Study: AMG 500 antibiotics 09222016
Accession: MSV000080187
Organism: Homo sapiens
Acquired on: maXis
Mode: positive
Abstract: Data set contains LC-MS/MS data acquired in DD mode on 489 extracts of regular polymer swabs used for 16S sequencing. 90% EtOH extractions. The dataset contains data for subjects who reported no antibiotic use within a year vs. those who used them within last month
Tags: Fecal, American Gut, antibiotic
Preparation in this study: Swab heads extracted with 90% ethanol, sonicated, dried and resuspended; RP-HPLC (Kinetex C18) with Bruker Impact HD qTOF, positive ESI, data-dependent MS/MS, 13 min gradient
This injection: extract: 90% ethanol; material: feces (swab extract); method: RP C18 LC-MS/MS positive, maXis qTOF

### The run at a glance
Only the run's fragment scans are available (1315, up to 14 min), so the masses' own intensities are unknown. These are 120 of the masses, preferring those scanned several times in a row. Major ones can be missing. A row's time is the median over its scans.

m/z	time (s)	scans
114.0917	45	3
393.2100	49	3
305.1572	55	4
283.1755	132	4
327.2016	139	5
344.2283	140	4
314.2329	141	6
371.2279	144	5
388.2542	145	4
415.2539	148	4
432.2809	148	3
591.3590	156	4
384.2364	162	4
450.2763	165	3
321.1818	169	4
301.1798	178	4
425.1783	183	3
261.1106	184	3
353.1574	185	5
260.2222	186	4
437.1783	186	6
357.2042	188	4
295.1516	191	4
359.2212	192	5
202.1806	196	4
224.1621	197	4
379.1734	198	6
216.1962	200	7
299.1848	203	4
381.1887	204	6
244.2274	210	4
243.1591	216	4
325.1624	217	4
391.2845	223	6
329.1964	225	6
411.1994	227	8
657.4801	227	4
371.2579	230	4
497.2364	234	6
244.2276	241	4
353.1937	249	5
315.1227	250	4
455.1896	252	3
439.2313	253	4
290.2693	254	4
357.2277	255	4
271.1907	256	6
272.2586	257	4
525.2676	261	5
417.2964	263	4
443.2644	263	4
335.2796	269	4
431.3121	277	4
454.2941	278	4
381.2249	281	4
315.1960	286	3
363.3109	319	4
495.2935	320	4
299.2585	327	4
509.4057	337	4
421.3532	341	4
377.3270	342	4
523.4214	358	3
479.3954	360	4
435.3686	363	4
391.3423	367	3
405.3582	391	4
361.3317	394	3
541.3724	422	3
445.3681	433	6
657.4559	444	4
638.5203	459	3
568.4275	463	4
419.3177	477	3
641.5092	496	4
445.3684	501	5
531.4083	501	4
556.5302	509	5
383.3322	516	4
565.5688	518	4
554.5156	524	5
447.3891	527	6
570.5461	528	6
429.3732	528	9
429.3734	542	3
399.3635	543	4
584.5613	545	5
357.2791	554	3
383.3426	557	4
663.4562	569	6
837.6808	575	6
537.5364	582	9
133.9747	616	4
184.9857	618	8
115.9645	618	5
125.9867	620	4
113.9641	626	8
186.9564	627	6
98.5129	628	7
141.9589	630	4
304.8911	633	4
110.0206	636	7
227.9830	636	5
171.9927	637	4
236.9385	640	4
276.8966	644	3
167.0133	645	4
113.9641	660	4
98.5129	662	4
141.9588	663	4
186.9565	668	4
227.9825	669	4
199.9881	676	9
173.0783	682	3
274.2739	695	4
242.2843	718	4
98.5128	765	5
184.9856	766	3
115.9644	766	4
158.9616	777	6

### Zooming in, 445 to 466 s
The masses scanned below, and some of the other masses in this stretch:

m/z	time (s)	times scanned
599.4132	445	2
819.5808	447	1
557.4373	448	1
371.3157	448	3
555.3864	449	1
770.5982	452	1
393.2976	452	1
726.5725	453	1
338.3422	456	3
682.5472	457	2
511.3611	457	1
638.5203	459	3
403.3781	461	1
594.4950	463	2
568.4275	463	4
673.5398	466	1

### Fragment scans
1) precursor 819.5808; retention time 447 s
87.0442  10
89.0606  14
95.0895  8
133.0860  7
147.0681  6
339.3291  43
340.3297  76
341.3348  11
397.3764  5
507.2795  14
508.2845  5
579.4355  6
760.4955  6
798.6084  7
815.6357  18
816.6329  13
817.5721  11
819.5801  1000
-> Best ion formula, uncertain: C42H84NaO13+. Another ion of the same compound would help confirm this.

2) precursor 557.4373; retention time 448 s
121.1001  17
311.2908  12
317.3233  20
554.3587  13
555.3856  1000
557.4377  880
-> Best ion formula, uncertain: C30H62NaO7+. Another ion of the same compound would help confirm this.

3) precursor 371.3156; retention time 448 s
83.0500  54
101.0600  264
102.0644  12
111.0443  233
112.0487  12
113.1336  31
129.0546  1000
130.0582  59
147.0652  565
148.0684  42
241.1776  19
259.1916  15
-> Neutral formula C22H42O4 ([M+H]+); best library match Di(2-ethylhexyl) adipate, SMILES CCCCC(CC)COC(=O)CCCCC(=O)OCC(CC)CCCC.
Peak formulas, by exact mass:
m/z 259.1916 C14H27O4+ from *OC(=O)CCCCC(=O)OCC(CC)CCCC
m/z 147.0652 C6H11O4+
m/z 129.0546 C6H9O3+
m/z 111.0443 C6H7O2+
m/z 101.0600 C5H9O2+

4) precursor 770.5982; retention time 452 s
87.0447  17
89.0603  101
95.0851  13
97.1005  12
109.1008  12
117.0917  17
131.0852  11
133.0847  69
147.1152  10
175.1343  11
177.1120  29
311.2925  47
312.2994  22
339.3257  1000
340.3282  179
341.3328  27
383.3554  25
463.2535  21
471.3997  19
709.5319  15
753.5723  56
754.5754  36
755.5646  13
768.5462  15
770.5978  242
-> Ion C40H84NO12+, likely [M+NH4]+ of C40H80O12; structure open.
Ranked candidates for C40H80O12 [M+NH4]+:
0.14 CCCCCCCCCCCCCCCCCCCC(=O)OCCOCCOCCOCCOCCOCCOCCOCCOCCOCCO (in silico)
0.03 CCCCCCCCC=CCCCCCCCCOCCOCCOCCOCCOCCOCCOCCOCCOCCOCCOCCO (in silico)
0.83 other
Peak formulas, by exact mass:
m/z 770.5978 C40H84NO12+ precursor
m/z 753.5723 C40H81O12+
m/z 339.3257 C22H43O2+
m/z 89.0603 C4H9O2+

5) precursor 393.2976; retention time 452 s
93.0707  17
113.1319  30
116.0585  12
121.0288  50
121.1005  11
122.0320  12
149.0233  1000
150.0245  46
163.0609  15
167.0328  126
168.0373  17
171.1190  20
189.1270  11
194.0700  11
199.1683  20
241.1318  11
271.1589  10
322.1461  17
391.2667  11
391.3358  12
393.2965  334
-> Appears at about the same time as scan 3, and together they fit one molecule, C22H42O4, as [M+H]+ there and [M+Na]+ here. The ion is then C22H42NaO4+.

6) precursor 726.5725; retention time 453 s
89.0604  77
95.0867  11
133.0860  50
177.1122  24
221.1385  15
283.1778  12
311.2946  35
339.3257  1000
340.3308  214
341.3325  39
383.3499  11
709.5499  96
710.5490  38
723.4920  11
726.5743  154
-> Ion C38H80NO11+, likely [M+NH4]+ of C38H76O11; structure open.
Ranked candidates for C38H76O11 [M+NH4]+:
0.23 CCCCCCCCC=CCCCCCCCCOCCOCCOCCOCCOCCOCCOCCOCCOCCOCCO
0.11 CCCCCCCCCCCCCCCCCCCC(=O)OCCOCCOCCOCCOCCOCCOCCOCCOCCO (in silico)
0.66 other
Peak formulas, by exact mass:
m/z 726.5743 C38H80NO11+ precursor
m/z 709.5499 C38H77O11+
m/z 339.3257 C22H43O2+

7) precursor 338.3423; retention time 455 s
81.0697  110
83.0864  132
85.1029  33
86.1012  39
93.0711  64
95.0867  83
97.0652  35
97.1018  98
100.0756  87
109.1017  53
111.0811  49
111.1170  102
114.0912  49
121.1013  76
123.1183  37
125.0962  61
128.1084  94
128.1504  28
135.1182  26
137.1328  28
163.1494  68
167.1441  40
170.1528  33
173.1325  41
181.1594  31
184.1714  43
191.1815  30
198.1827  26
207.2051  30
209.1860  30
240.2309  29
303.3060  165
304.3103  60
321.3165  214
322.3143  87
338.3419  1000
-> Ion C22H44NO+, likely [M+H]+ of C22H43NO; structure open.
Peak formulas, by exact mass:
m/z 338.3419 C22H44NO+ precursor
m/z 321.3165 C22H41O+
m/z 303.3060 C22H39+
m/z 181.1594 C12H21O+
m/z 167.1441 C11H19O+
m/z 163.1494 C12H19+
m/z 137.1328 C10H17+
m/z 125.0962 C8H13O+
m/z 121.1013 C9H13+
m/z 114.0912 C6H12NO+
m/z 111.1170 C8H15+
m/z 111.0811 C7H11O+
m/z 109.1017 C8H13+
m/z 100.0756 C5H10NO+
m/z 97.1018 C7H13+
m/z 97.0652 C6H9O+
m/z 95.0867 C7H11+
m/z 93.0711 C7H9+
m/z 83.0864 C6H11+
m/z 81.0697 C6H9+

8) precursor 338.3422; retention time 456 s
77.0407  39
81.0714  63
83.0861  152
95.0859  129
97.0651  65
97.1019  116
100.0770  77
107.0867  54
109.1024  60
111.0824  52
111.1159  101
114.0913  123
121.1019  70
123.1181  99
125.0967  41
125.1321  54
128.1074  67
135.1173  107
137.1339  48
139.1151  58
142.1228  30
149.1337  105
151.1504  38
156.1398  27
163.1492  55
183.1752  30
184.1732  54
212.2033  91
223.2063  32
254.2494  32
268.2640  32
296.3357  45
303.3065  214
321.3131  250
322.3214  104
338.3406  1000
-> Composition C22H44NO+; not identified further.
Peak formulas, by exact mass:
m/z 338.3406 C22H44NO+ precursor
m/z 303.3065 C22H39+
m/z 268.2640 C17H34NO+
m/z 254.2494 C16H32NO+
m/z 223.2063 C15H27O+
m/z 183.1752 C12H23O+
m/z 163.1492 C12H19+
m/z 149.1337 C11H17+
m/z 142.1228 C8H16NO+
m/z 135.1173 C10H15+
m/z 128.1074 C7H14NO+
m/z 125.1321 C9H17+
m/z 125.0967 C8H13O+
m/z 123.1181 C9H15+
m/z 121.1019 C9H13+
m/z 114.0913 C6H12NO+
m/z 107.0867 C8H11+
m/z 97.1019 C7H13+
m/z 97.0651 C6H9O+
m/z 95.0859 C7H11+
m/z 83.0861 C6H11+

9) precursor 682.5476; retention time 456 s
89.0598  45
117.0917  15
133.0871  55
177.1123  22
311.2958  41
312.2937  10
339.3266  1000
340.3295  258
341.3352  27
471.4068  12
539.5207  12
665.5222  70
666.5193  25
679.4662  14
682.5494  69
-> Ion C36H76NO10+, likely [M+NH4]+ of C36H72O10; structure open.
Ranked candidates for C36H72O10 [M+NH4]+:
0.18 CCCCCCCCCCCCCCCCCCCC(=O)OCCOCCOCCOCCOCCOCCOCCOCCO (in silico)
0.05 CCCCCCCCC=CCCCCCCCCOCCOCCOCCOCCOCCOCCOCCOCCOCCO
0.77 other
Peak formulas, by exact mass:
m/z 682.5494 C36H76NO10+ precursor
m/z 665.5222 C36H73O10+
m/z 339.3266 C22H43O2+
m/z 311.2958 C20H39O2+

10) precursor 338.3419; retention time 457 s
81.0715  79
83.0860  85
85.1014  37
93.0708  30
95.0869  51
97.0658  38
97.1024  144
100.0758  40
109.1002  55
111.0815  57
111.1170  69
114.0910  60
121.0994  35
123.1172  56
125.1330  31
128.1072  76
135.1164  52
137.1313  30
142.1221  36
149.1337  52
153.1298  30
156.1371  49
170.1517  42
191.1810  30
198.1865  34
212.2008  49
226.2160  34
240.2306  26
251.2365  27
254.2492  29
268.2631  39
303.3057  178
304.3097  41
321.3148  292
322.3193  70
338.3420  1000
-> A weak lead: FA 22:1 amide, C22H43NO, [M+H]+.
Peak formulas, by exact mass:
m/z 338.3420 C22H44NO+ precursor
m/z 321.3148 C22H41O+
m/z 303.3057 C22H39+
m/z 268.2631 C17H34NO+
m/z 254.2492 C16H32NO+
m/z 251.2365 C17H31O+
m/z 226.2160 C14H28NO+
m/z 212.2008 C13H26NO+
m/z 198.1865 C12H24NO+
m/z 149.1337 C11H17+
m/z 142.1221 C8H16NO+
m/z 135.1164 C10H15+
m/z 128.1072 C7H14NO+
m/z 125.1330 C9H17+
m/z 123.1172 C9H15+
m/z 114.0910 C6H12NO+
m/z 111.1170 C8H15+
m/z 111.0815 C7H11O+
m/z 100.0758 C5H10NO+
m/z 97.0658 C6H9O+
m/z 93.0708 C7H9+
m/z 85.1014 C6H13+
m/z 83.0860 C6H11+

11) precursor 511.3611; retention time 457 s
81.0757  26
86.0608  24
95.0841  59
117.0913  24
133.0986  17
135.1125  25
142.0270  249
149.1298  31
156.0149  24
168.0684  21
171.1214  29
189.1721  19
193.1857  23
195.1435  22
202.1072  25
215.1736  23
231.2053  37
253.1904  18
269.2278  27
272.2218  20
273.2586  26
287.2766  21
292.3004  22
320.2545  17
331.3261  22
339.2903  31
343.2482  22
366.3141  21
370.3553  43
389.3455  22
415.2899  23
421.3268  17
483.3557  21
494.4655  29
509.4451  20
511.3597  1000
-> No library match. No confident formula. By mass alone: 135.1125 C5H15N2O2+, 86.0608 C4H8NO+.

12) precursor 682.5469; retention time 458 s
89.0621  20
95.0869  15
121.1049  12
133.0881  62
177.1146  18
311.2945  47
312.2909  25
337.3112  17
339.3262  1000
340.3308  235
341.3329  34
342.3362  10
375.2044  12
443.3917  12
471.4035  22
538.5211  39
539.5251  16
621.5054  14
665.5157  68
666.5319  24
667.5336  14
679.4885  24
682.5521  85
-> Ion C36H76NO10+, likely [M+NH4]+ of C36H72O10; structure open.
Ranked candidates for C36H72O10 [M+NH4]+:
0.18 CCCCCCCCCCCCCCCCCCCC(=O)OCCOCCOCCOCCOCCOCCOCCOCCO (in silico)
0.05 CCCCCCCCC=CCCCCCCCCOCCOCCOCCOCCOCCOCCOCCOCCOCCO
0.77 other
Peak formulas, by exact mass:
m/z 682.5521 C36H76NO10+ precursor
m/z 339.3262 C22H43O2+
m/z 311.2945 C20H39O2+

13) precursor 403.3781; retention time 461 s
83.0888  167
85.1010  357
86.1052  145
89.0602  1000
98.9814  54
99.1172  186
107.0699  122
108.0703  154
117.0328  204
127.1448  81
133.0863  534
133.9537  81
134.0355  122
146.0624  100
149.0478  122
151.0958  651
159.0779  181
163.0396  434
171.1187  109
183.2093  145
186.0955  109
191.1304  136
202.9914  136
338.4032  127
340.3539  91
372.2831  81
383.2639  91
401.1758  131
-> Ion C24H51O4+, likely [M+H]+ of C24H50O4; structure open.
Ranked candidates for C24H50O4 [M+H]+:
0.38 2-[2-(2-octadecoxyethoxy)ethoxy]ethanol, CCCCCCCCCCCCCCCCCCOCCOCCOCCO
0.62 other
Peak formulas, by exact mass:
m/z 151.0958 C6H15O4+
m/z 107.0699 C4H11O3+
m/z 99.1172 C7H15+
m/z 85.1010 C6H13+

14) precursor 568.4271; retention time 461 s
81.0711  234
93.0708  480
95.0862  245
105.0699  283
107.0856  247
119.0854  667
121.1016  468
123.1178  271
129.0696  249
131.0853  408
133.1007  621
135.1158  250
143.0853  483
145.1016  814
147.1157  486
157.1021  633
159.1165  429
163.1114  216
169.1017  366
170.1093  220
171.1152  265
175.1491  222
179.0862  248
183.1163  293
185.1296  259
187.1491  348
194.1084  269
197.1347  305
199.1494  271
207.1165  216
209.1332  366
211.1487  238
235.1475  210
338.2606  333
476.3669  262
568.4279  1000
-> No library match. No confident formula. By mass alone: 169.1017 C13H13+, 159.1165 C12H15+, 157.1021 C12H13+, 145.1016 C11H13+, 143.0853 C11H11+, 133.1007 C10H13+, 131.0853 C10H11+, 129.0696 C10H9+, 123.1178 C9H15+, 121.1016 C9H13+, 119.0854 C9H11+, 107.0856 C8H11+, 105.0699 C8H9+, 95.0862 C7H11+, 93.0708 C7H9+.

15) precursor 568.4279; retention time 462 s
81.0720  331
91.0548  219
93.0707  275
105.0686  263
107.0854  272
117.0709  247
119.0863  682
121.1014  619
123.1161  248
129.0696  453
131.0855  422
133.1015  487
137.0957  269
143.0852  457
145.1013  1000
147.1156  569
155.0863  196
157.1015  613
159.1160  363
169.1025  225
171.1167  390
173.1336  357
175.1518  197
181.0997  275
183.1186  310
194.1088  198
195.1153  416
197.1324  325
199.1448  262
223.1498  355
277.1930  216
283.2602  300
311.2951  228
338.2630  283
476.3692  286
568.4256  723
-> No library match. No confident formula. By mass alone: 173.1336 C13H17+, 171.1167 C13H15+, 169.1025 C13H13+, 157.1015 C12H13+, 155.0863 C12H11+, 145.1013 C11H13+, 143.0852 C11H11+, 133.1015 C10H13+, 131.0855 C10H11+, 129.0696 C10H9+, 121.1014 C9H13+, 119.0863 C9H11+, 117.0709 C9H9+, 107.0854 C8H11+, 93.0707 C7H9+, 91.0548 C7H7+.

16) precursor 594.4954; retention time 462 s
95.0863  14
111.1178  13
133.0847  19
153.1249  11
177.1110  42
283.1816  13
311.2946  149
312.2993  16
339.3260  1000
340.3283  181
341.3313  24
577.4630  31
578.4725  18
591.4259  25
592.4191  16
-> Ion C32H68NO8+, likely [M+NH4]+ of C32H64O8; structure open. Much of the strong signal is not assigned to this ion.

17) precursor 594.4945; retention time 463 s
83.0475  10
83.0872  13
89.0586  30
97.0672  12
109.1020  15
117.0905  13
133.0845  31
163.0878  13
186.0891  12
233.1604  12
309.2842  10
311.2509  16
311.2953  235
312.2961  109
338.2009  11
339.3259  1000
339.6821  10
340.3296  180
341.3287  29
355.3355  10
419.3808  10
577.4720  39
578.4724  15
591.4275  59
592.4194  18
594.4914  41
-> Ion C32H68NO8+, likely [M+NH4]+ of C32H64O8; structure open. Much of the strong signal is not assigned to this ion.

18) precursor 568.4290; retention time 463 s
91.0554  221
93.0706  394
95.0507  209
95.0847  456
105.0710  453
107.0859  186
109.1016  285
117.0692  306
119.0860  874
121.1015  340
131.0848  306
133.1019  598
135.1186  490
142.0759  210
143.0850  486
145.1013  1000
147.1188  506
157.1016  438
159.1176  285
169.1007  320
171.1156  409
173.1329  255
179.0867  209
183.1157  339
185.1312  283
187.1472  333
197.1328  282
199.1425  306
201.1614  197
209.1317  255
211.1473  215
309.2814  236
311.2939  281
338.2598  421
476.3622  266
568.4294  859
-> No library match. No confident formula. By mass alone: 173.1329 C13H17+, 159.1176 C12H15+, 157.1016 C12H13+, 145.1013 C11H13+, 143.0850 C11H11+, 133.1019 C10H13+, 121.1015 C9H13+, 119.0860 C9H11+, 109.1016 C8H13+, 107.0859 C8H11+, 105.0710 C8H9+, 93.0706 C7H9+, 91.0554 C7H7+.

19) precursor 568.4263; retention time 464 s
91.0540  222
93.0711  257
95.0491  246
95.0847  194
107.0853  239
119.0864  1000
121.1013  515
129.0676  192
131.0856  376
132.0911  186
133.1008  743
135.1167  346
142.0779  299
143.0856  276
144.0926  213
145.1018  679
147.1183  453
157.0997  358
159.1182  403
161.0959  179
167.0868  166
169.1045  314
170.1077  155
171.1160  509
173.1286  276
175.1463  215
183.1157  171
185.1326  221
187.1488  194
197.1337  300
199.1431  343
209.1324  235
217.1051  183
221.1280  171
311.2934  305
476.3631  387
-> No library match. No confident formula. By mass alone: 145.1018 C11H13+, 143.0856 C11H11+, 135.1167 C10H15+, 133.1008 C10H13+, 131.0856 C10H11+, 121.1013 C9H13+, 119.0864 C9H11+, 107.0853 C8H11+, 93.0711 C7H9+, 91.0540 C7H7+.

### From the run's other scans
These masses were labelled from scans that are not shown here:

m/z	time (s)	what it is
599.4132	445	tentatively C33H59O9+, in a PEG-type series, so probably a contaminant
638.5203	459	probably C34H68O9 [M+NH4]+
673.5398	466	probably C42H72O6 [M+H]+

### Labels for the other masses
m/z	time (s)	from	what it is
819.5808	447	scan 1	tentatively C42H84NaO13+
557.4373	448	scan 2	tentatively C30H62NaO7+
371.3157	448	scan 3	putatively Di(2-ethylhexyl) adipate, C22H42O4 [M+H]+, usually a lab contaminant
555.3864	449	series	probably a PEG-type polymer or detergent, in a series with steps of C2H4O
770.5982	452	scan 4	probably C40H80O12 [M+NH4]+
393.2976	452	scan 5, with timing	probably [M+Na]+ of the molecule that gives 371.3157 (putatively Di(2-ethylhexyl) adipate), usually a lab contaminant
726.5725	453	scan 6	probably C38H76O11 [M+NH4]+
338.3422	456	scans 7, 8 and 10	tentatively FA 22:1 amide, C22H43NO [M+H]+, usually a lab contaminant
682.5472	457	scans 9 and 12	probably C36H72O10 [M+NH4]+
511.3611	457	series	probably a PEG-type polymer or detergent, in a series with steps of C2H4O
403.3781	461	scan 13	probably C24H50O4 [M+H]+
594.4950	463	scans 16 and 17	probably C32H64O8 [M+NH4]+ (the spectrum may be mixed)
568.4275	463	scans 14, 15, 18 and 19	not assigned

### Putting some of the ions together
- At 448 s, 2 masses probably come from one molecule, putatively Di(2-ethylhexyl) adipate (C22H42O4), usually a lab contaminant: 371.3157 [M+H]+ and 393.2976 [M+Na]+.